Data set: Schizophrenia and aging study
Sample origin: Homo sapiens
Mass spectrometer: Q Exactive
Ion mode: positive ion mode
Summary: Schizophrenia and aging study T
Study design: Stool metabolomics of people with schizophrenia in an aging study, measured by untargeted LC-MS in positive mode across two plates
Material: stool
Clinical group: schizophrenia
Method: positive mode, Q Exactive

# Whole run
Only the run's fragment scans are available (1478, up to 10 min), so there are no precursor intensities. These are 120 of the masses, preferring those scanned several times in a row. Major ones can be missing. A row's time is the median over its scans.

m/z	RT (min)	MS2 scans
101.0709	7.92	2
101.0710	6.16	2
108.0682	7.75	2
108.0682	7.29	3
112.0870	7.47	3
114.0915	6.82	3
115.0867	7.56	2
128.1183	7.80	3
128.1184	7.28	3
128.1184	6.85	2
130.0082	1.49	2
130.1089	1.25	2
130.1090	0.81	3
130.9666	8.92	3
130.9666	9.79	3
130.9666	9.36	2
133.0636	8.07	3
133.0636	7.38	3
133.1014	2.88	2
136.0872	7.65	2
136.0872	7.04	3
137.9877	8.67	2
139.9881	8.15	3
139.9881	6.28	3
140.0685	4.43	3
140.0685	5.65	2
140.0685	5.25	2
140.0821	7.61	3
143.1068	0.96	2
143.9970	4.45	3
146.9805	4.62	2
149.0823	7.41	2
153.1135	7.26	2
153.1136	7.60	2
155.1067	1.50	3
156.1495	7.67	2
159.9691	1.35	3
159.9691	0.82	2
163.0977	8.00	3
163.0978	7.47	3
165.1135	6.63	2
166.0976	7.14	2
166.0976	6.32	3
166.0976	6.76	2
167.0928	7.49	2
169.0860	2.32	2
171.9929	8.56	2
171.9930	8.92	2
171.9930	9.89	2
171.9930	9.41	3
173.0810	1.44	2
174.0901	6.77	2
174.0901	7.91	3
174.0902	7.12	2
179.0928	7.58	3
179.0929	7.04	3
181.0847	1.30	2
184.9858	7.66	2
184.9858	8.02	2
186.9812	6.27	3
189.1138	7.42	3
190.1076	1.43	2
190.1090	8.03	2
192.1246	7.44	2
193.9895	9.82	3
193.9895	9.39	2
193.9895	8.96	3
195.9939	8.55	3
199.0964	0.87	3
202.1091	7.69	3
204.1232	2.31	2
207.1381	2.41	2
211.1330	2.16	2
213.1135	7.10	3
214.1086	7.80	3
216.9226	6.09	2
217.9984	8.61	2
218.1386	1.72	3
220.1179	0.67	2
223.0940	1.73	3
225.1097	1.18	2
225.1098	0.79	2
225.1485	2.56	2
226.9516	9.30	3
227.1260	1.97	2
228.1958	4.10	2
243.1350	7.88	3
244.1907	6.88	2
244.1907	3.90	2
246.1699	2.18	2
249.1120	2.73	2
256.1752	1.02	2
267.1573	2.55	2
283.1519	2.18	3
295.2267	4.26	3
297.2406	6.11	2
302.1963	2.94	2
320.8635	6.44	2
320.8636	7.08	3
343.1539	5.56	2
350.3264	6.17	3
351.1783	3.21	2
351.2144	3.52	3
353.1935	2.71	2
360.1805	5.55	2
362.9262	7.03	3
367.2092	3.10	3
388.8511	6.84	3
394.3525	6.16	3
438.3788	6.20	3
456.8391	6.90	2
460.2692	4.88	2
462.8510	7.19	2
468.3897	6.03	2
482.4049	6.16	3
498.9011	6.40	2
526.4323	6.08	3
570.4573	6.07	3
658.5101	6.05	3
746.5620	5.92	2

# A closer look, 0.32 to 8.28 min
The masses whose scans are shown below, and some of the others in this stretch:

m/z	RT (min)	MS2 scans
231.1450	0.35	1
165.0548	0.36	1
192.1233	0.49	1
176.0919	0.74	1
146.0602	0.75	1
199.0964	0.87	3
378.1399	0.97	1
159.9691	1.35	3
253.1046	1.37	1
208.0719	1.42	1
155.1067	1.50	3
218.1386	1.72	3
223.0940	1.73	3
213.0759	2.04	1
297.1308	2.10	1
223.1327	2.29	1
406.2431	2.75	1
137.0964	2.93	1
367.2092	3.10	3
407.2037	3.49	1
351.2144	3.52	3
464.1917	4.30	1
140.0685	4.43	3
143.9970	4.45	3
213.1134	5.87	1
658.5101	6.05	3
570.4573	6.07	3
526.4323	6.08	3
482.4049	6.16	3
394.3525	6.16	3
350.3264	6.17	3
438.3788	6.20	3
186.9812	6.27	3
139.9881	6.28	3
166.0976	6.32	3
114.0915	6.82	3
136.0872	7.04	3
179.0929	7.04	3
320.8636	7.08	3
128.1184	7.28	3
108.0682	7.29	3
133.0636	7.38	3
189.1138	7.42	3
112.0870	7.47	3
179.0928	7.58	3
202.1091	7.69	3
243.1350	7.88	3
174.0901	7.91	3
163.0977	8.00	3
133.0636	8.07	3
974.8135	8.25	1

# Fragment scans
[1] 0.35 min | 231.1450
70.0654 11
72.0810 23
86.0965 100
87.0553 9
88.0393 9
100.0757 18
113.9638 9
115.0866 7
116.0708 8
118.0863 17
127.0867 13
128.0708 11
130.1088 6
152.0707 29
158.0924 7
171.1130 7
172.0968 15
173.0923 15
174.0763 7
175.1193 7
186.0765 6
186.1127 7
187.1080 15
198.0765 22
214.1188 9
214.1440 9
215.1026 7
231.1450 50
Likely formula C9H18N4O3 ([M+H]+, ion C9H19N4O3+). Likely class: Carboxylic acids and derivatives.

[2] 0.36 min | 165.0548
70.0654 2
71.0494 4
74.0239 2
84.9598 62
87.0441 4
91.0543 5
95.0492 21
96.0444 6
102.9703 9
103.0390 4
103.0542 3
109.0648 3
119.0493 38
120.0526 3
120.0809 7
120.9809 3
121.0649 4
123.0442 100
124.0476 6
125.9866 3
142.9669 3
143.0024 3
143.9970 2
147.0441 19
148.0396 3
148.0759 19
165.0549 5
Ion formula C9H9O3+; adduct and structure open. May be an in-source fragment.

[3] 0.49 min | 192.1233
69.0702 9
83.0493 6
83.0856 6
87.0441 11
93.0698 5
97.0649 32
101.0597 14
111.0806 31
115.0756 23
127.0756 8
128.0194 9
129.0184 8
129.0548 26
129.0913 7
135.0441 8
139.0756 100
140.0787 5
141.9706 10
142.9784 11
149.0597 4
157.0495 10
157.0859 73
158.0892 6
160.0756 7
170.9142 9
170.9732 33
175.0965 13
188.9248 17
Likely formula C8H14O4 ([M+NH4]+, ion C8H18NO4+).

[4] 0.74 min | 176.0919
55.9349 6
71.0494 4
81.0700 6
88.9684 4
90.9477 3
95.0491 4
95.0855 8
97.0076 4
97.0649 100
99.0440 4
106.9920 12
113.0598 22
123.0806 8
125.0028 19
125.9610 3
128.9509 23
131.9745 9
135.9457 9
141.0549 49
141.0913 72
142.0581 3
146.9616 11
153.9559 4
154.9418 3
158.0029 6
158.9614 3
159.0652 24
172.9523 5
Ion formula C7H14NO4+; adduct and structure open.

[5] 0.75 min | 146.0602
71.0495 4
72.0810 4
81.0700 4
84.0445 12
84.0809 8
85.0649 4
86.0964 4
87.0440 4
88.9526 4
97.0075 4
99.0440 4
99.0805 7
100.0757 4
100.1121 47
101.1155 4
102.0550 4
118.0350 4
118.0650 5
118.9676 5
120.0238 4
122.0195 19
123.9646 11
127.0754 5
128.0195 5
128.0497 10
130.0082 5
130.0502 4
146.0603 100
Best ion formula, uncertain: C9H8NO+.

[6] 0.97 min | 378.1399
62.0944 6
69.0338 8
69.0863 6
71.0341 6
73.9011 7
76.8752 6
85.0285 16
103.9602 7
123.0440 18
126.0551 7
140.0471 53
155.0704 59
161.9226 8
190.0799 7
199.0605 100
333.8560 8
[M+NH4]+ of C15H20O10; probably Glucosyringic acid, COc1cc(C(=O)O)cc(OC)c1OC1OC(CO)C(O)C(O)C1O or a near isomer. Likely class: Tannins.
Candidates for C15H20O10 [M+NH4]+, with the chance of each: Glucosyringic acid, COc1cc(C(=O)O)cc(OC)c1OC1OC(CO)C(O)C(O)C1O, p=0.38; Benzoic acid + 1O, 2MeO, O-Hex, COc1cc(C(=O)OC2OC(CO)C(O)C(O)C2O)cc(OC)c1O, p=0.12; not listed, p=0.50

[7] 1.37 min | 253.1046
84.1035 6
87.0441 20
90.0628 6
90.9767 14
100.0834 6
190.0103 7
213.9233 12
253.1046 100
Best ion formula, uncertain: C11H18NaO5+. Another ion of the same compound would help confirm this.

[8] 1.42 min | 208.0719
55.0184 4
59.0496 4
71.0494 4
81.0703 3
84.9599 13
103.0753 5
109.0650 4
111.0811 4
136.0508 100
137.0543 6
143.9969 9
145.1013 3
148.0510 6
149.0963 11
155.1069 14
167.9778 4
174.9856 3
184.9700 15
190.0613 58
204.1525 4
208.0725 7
Likely formula C9H9N3O3 ([M+H]+, ion C9H10N3O3+).
Candidates for C9H9N3O3 [M+H]+, with the chance of each: triazolopropionic acid, O=C(O)CCn1nc2ccccn2c1=O, p=0.45; not listed, p=0.55

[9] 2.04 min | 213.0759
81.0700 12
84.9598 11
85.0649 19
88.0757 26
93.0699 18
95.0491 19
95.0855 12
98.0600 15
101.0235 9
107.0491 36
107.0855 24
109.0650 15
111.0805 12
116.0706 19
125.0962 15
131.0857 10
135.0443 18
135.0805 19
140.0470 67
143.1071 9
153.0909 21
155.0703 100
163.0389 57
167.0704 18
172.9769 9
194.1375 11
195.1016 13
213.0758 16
Likely formula C10H12O5 ([M+H]+, ion C10H13O5+).
Candidates for C10H12O5 [M+H]+, with the chance of each: Danielone, COc1cc(C(=O)CO)cc(OC)c1O, p=0.52; 2-hydroxy-1-(3-hydroxy-2,4-dimethoxyphenyl)ethanone, COc1ccc(C(=O)CO)c(OC)c1O, p=0.03; not listed, p=0.45

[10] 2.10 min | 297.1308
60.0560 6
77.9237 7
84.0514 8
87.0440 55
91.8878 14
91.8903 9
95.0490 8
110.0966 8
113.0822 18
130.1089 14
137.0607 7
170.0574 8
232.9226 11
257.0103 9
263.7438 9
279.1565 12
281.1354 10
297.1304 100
Ion formula C13H22NaO6+; adduct and structure open. Another ion of the same compound would help confirm this.

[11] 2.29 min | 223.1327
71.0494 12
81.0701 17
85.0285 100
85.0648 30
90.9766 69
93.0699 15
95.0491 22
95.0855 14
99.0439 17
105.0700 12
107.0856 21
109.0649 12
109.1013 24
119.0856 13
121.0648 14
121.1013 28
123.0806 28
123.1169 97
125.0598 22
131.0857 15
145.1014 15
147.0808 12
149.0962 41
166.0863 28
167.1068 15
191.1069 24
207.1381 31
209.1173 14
Ion formula C13H19O3+; adduct and structure open.

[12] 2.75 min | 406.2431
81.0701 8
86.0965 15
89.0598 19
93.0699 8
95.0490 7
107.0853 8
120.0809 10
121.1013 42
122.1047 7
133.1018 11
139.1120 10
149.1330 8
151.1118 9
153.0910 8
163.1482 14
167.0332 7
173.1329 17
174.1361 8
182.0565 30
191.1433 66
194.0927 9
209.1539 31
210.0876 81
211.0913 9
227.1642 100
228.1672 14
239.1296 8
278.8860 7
Best ion formula, uncertain: C19H36NO8+.

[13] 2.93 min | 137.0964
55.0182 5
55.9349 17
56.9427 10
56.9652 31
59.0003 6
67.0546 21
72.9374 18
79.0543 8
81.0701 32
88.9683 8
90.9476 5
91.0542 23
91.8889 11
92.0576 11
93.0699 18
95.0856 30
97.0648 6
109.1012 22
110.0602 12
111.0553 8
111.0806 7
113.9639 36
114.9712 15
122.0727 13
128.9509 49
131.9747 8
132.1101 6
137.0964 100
Likely formula C9H12O ([M+H]+, ion C9H13O+).

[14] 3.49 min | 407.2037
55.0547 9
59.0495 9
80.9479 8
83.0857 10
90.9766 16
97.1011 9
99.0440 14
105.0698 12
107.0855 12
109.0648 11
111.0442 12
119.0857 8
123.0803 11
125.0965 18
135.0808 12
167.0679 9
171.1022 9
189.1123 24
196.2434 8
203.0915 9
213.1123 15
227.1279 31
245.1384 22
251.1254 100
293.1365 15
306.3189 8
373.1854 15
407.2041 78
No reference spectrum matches. Ranked ion formulas (unconfirmed): C20H32NaO7+ 0.09. By mass alone: 135.0808 C9H11O+, 125.0965 C8H13O+, 111.0442 C6H7O2+, 107.0855 C8H11+, 99.0440 C5H7O2+.

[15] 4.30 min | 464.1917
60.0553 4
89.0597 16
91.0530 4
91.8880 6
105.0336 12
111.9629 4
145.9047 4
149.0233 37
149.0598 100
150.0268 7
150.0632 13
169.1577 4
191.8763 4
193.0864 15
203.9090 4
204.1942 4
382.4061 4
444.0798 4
Best ion formula, uncertain: C18H35NNaO9S+. Another ion of the same compound would help confirm this.

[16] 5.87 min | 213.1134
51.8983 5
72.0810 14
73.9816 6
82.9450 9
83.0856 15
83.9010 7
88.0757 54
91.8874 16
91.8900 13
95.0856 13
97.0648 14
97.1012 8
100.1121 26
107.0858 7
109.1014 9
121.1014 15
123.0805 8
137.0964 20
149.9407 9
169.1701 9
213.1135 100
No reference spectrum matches. No confident formula. By mass alone: 137.0964 C9H13O+, 121.1014 C9H13+, 100.1121 C6H14N+, 83.0856 C6H11+, 72.0810 C4H10N+.

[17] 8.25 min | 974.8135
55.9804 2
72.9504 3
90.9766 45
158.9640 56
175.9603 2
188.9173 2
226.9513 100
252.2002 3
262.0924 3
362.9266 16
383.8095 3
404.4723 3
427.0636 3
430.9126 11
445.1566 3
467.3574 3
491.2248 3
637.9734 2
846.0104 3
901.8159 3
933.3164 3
Reads as salt cluster ion.

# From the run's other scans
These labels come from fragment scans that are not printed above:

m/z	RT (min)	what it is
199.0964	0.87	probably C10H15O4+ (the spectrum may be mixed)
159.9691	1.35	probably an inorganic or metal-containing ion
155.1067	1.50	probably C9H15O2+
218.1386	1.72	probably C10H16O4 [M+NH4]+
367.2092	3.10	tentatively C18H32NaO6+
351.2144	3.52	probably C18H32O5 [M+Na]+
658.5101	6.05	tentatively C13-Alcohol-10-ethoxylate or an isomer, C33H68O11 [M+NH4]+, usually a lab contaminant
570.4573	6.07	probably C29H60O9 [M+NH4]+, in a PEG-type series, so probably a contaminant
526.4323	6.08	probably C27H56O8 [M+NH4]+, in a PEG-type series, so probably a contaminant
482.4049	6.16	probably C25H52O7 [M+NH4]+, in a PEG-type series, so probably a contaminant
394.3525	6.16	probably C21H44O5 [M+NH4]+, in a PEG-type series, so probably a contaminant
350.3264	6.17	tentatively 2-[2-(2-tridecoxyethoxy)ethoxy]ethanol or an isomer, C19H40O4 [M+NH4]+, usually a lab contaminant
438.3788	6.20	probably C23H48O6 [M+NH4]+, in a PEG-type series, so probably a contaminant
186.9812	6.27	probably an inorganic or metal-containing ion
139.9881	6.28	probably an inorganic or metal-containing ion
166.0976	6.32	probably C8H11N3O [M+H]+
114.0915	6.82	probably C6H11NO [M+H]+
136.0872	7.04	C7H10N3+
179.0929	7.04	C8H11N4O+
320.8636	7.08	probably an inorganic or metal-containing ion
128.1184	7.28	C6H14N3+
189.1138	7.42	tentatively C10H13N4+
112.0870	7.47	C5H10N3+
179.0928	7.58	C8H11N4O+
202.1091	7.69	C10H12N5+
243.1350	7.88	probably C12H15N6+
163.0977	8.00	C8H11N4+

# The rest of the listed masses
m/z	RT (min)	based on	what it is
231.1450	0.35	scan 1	probably C9H18N4O3 [M+H]+
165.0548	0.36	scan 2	C9H9O3+
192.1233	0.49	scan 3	probably C8H14O4 [M+NH4]+
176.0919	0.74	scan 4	C7H14NO4+
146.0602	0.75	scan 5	tentatively C9H8NO+
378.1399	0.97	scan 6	likely Glucosyringic acid or an isomer, C15H20O10 [M+NH4]+
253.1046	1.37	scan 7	tentatively C11H18NaO5+
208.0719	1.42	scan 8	probably C9H9N3O3 [M+H]+
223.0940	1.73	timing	probably [M+Na]+ of the molecule that gives 218.1386 (C10H16O4)
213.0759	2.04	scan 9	probably C10H12O5 [M+H]+
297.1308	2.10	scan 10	probably C13H22NaO6+
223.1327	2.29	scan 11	C13H19O3+
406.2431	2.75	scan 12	tentatively C19H36NO8+
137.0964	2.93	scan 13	probably C9H12O [M+H]+
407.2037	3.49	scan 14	unknown
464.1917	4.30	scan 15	tentatively C18H35NNaO9S+
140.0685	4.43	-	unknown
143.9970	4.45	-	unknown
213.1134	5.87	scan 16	unknown
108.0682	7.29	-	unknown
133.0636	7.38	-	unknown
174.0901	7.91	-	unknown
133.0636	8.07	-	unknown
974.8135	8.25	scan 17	probably a salt cluster ion

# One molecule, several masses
- At 1.72 min, 2 masses probably come from one molecule, C10H16O4: 218.1386 [M+NH4]+ and 223.0940 [M+Na]+.